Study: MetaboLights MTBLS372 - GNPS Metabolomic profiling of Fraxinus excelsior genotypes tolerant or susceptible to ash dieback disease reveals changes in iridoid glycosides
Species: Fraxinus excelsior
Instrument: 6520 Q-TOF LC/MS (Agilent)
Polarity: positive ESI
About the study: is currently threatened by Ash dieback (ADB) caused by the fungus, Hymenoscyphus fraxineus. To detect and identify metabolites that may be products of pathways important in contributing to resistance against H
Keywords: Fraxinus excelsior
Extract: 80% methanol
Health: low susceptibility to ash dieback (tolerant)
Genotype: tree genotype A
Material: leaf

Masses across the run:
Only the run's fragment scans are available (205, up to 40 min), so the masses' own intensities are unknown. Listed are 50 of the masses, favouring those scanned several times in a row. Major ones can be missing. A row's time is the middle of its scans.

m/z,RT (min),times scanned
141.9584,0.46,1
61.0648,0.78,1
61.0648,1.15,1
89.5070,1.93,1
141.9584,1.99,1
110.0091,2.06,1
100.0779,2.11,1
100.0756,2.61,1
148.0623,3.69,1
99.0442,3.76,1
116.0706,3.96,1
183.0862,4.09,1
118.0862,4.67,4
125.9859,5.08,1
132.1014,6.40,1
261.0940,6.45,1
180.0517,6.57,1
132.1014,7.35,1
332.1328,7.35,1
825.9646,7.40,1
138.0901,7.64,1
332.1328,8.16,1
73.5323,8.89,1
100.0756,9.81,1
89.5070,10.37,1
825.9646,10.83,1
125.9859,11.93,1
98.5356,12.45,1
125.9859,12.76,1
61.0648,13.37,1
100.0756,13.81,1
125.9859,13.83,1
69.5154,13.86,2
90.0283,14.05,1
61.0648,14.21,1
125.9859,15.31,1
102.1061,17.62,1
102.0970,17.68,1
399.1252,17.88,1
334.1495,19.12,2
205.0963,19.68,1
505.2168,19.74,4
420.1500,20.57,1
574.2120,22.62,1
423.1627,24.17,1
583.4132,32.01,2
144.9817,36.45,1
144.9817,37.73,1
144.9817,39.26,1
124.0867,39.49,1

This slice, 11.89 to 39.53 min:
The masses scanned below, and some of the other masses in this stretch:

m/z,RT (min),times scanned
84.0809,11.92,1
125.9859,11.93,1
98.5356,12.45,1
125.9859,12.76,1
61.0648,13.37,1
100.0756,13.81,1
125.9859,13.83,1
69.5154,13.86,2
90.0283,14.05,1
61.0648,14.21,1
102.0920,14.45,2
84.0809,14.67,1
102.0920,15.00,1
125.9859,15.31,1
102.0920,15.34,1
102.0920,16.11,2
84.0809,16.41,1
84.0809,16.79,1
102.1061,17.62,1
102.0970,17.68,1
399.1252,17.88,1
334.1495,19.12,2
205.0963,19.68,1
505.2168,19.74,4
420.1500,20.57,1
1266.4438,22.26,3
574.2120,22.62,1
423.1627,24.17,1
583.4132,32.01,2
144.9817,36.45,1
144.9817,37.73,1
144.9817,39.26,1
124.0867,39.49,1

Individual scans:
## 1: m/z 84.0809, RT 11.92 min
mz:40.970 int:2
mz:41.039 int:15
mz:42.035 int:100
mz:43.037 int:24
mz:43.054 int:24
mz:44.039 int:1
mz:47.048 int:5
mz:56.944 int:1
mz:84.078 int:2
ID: Ion C5H10N+, likely [M+H]+ of C5H9N; structure open. Likely class: Organonitrogen compounds.
Chance of each structure for C5H9N [M+H]+: Isovaleronitrile, CC(C)CC#N 0.20 | other 0.80
Peak assignments: 41.039 = C3H5+ loss of C2H5N | 42.035 = C2H4N+ loss of C3H6 | 43.054 = C3H7+ loss of C2H3N

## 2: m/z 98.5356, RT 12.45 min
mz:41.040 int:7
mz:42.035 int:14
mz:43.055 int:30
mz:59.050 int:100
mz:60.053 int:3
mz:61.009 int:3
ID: No annotation.

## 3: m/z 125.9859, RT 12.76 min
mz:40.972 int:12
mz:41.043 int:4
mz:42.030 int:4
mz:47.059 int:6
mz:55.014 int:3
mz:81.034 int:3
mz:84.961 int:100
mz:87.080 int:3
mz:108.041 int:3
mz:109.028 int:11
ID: Reads as calcium adduct ion (CaC3H4NO2+).

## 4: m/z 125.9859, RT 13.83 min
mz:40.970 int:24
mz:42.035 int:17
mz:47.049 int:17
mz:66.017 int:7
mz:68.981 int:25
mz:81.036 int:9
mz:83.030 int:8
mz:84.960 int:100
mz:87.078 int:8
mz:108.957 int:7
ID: Unassigned.

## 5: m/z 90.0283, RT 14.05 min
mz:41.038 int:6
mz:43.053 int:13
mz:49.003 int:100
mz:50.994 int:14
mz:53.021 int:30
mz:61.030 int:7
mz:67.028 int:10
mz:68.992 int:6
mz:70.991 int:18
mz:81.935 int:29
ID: Unassigned.

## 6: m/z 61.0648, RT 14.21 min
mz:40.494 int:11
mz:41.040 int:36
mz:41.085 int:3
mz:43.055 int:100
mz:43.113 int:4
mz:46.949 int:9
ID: Ion C3H9O+, likely [M+H]+ of C3H8O; structure open.
Peak assignments: 43.055 = C3H7+ loss of H2O

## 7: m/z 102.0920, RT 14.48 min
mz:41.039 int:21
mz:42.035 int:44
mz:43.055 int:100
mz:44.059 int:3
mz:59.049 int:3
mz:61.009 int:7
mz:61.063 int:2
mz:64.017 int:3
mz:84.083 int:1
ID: Best ion formula, uncertain: C5H12NO+.
Peak assignments: 41.039 = C3H5+ loss of C2H7NO | 43.055 = C3H7+ loss of C2H5NO

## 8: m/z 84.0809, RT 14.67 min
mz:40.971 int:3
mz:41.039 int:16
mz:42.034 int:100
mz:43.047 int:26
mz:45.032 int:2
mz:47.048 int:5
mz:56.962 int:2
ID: Ion C5H10N+, likely [M+H]+ of C5H9N; structure open. Likely class: Organonitrogen compounds.
Chance of each structure for C5H9N [M+H]+: Isovaleronitrile, CC(C)CC#N 0.20 | other 0.80
Peak assignments: 41.039 = C3H5+ loss of C2H5N | 42.034 = C2H4N+ loss of C3H6

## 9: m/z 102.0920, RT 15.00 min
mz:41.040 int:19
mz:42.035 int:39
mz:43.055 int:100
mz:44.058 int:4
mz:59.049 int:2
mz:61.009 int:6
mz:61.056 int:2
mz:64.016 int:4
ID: Best ion formula, uncertain: C5H12NO+.
Peak assignments: 42.035 = C2H4N+ loss of C3H8O | 43.055 = C3H7+ loss of C2H5NO

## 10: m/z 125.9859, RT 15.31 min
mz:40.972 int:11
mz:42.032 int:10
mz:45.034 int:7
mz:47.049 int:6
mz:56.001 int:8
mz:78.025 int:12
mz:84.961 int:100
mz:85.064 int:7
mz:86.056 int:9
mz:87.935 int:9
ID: No annotation.

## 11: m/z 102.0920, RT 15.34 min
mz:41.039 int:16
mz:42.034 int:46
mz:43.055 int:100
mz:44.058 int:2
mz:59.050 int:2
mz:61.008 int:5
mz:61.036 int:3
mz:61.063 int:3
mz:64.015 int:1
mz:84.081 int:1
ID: Best ion formula, uncertain: C5H12NO+.
Peak assignments: 41.039 = C3H5+ loss of C2H7NO | 42.034 = C2H4N+ loss of C3H8O | 43.055 = C3H7+ loss of C2H5NO

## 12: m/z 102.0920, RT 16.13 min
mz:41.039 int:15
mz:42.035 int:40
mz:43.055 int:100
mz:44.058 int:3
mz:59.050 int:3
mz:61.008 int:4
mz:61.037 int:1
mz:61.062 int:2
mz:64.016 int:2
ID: Best ion formula, uncertain: C5H12NO+.
Peak assignments: 41.039 = C3H5+ loss of C2H7NO | 42.035 = C2H4N+ loss of C3H8O | 43.055 = C3H7+ loss of C2H5NO

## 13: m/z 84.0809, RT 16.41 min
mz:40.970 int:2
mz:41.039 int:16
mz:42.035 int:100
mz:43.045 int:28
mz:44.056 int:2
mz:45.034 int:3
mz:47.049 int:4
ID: Best ion formula, uncertain: C5H10N+. This ion alone may not settle the call.

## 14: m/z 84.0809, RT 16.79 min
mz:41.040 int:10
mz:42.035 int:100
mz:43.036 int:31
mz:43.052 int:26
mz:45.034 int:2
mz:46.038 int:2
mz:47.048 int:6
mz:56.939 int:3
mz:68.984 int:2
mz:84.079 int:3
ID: Best ion formula, uncertain: C5H10N+. This ion alone may not settle the call.

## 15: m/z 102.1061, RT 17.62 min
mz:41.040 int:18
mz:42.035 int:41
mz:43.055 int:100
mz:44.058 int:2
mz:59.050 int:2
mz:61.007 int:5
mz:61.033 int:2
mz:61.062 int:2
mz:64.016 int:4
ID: Small ions: 43.055 C3H7+.

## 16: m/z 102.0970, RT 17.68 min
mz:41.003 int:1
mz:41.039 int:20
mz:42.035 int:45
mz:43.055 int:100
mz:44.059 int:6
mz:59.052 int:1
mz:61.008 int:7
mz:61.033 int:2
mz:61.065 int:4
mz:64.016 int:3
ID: Not annotated.

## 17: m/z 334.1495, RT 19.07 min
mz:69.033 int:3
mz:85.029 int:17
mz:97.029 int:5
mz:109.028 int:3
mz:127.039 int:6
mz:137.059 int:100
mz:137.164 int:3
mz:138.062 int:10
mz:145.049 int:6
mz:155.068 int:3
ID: Putatively 2-Hydroxy-4-(2-hydroxyethyl)phenyl-beta-D-glucopyranoside (C14H20O8, [M+NH4]+): OCCc1ccc(OC2OC(CO)C(O)C(O)C2O)c(O)c1 Regioisomers cannot be ruled out by MS2.
Peak assignments: 85.029 = C4H5O2+ | 127.039 = C6H7O3+ | 137.059 = C8H9O2+ loss of C6H15NO6 | 145.049 = C6H9O4+ loss of C8H15NO4

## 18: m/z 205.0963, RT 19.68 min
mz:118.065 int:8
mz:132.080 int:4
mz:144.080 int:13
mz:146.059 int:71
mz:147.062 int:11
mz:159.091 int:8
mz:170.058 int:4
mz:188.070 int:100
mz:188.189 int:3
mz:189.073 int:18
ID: Neutral formula C11H12N2O2 ([M+H]+); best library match Tryptophan, SMILES c12ccccc1[nH]cc2CC(N)C(=O)O. Ambiguous: O=C(O)CNCc1c[nH]c2ccccc12 fits too.
Peak assignments: 118.065 = C8H8N+ loss of C3H5NO2 | 132.080 = C9H10N+ loss of C2H3NO2 | 144.080 = C10H10N+ loss of CH3NO2 | 146.059 = C9H8NO+ loss of C2H5NO | 159.091 = C10H11N2+ loss of CH2O2 | 188.070 = C11H10NO2+ loss of NH3

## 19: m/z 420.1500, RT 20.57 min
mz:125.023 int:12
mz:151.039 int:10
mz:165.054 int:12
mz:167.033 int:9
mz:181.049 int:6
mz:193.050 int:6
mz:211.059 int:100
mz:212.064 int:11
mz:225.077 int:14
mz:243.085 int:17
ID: Ion C17H26NO11+, likely [M+NH4]+ of C17H22O11; structure open.
Chance of each structure for C17H22O11 [M+NH4]+: COC(=O)C1=COC(OC2OC(CO)C(O)C(=O)C2O)C2C(C)OC(=O)CC12 (in silico) 0.15 | other 0.85
Peak assignments: 125.023 = C6H5O3+ | 151.039 = C8H7O3+ | 165.054 = C9H9O3+ | 167.033 = C8H7O4+ | 181.049 = C9H9O4+ | 193.050 = C10H9O4+ | 211.059 = C10H11O5+ | 225.077 = C14H11NO2+• | 243.085 = C11H15O6+ loss of C6H11NO5

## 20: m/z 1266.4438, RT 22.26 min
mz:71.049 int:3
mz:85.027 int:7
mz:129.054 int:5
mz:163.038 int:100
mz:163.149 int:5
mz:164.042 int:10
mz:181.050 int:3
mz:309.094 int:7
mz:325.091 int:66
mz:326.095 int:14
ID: Ion formula C58H76NO30+; adduct and structure open. This ion alone may not settle the call.
Peak assignments: 85.027 = C4H5O2+ | 129.054 = C6H9O3+ | 163.038 = C9H7O3+ | 309.094 = C15H17O7+ | 325.091 = C15H17O8+

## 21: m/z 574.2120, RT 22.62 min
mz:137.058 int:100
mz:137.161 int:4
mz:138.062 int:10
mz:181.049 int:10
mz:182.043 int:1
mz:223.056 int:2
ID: [M+NH4]+ of C25H32O14; a weak lead is 10-Hydroxyoleuropein, COC(=O)C1=COC(OC2OC(CO)C(O)C(O)C2O)C(=CCO)C1CC(=O)OCCc1ccc(O)c(O)c1 or something close to it.
Chance of each structure for C25H32O14 [M+NH4]+: 10-Hydroxyoleuropein, COC(=O)C1=COC(OC2OC(CO)C(O)C(O)C2O)C(=CCO)C1CC(=O)OCCc1ccc(O)c(O)c1 0.41 | CC=C1C(OC2OC(CO)C(O)C(O)C2O)OC=C(C(=O)OC)C1(O)CC(=O)OCCc1ccc(O)c(O)c1 0.20 | other 0.39
Peak assignments: 137.058 = C8H9O2+ | 181.049 = C9H9O4+

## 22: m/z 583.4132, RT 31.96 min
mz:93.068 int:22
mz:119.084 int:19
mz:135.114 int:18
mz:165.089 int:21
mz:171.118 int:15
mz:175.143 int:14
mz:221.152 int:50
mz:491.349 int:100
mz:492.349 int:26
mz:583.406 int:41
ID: Ion formula C40H55O3+; adduct and structure open. This scan alone may not settle the call.
Chance of each structure for C40H56O4 [M+H-H2O]+: violaxanthin, CC(C=CC=C(C)C=CC12OC1(C)CC(O)CC2(C)C)=CC=CC=C(C)C=CC=C(C)C=CC12OC1(C)CC(O)CC2(C)C 0.18 | 9'-cis-neoxanthin, CC(C=C=C1C(C)(C)CC(O)CC1(C)O)=CC=CC(C)=CC=CC=C(C)C=CC=C(C)C=CC12OC1(C)CC(O)CC2(C)C 0.07 | other 0.75
Peak assignments: 221.152 = C14H21O2+ | 491.349 = C33H47O3+ loss of C7H8 | 583.406 = C40H55O3+ (precursor)

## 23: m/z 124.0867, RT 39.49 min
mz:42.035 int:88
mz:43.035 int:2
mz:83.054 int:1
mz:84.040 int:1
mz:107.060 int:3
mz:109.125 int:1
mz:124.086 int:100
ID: Ion formula C6H10N3+; adduct and structure open.
Peak assignments: 42.035 = C2H4N+ loss of C4H6N2 | 124.086 = C6H10N3+ (precursor)

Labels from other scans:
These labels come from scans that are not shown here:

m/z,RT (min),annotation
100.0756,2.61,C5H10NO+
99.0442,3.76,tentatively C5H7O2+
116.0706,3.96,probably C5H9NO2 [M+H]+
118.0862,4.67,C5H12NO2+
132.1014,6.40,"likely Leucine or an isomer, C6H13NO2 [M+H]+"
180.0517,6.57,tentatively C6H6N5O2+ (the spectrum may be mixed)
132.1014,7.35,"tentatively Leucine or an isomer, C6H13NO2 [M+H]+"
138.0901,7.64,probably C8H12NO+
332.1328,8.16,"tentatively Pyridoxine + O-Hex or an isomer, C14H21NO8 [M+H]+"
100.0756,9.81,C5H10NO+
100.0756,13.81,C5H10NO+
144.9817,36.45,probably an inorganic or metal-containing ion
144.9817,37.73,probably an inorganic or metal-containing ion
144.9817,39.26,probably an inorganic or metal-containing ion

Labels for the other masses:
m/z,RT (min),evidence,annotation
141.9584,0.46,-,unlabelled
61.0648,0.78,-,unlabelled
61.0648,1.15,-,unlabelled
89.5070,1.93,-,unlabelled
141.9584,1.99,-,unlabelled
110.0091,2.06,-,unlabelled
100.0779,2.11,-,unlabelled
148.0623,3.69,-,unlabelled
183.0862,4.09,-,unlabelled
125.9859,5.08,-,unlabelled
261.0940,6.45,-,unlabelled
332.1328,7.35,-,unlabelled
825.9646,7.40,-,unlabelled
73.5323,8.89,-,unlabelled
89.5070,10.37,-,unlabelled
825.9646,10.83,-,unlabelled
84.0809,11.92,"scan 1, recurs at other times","probably C5H9N [M+H]+ (perhaps background, or a peak's tail)"
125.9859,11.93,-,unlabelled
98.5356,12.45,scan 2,unlabelled
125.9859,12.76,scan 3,probably a calcium adduct ion
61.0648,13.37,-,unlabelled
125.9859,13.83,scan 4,unlabelled
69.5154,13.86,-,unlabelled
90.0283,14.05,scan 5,unlabelled
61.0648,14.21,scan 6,probably C3H8O [M+H]+
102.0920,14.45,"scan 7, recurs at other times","tentatively C5H12NO+ (perhaps background, or a peak's tail)"
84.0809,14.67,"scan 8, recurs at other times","probably C5H9N [M+H]+ (perhaps background, or a peak's tail)"
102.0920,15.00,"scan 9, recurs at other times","tentatively C5H12NO+ (perhaps background, or a peak's tail)"
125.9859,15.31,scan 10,unlabelled
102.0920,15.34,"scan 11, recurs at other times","tentatively C5H12NO+ (perhaps background, or a peak's tail)"
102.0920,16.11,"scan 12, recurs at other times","tentatively C5H12NO+ (perhaps background, or a peak's tail)"
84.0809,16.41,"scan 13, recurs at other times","tentatively C5H10N+ (perhaps background, or a peak's tail)"
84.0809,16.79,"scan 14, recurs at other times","tentatively C5H10N+ (perhaps background, or a peak's tail)"
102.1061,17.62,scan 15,unlabelled
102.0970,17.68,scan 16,unlabelled
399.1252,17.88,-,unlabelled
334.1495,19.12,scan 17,"putatively 2-Hydroxy-4-(2-hydroxyethyl)phenyl-beta-D-glucopyranoside or an isomer, C14H20O8 [M+NH4]+"
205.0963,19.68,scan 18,"putatively Tryptophan or an isomer, C11H12N2O2 [M+H]+"
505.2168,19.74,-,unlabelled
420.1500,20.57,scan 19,probably C17H22O11 [M+NH4]+
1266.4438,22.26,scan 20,probably C58H76NO30+
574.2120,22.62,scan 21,"tentatively 10-Hydroxyoleuropein or an isomer, C25H32O14 [M+NH4]+"
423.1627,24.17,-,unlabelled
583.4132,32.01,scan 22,probably C40H55O3+
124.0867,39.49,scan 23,C6H10N3+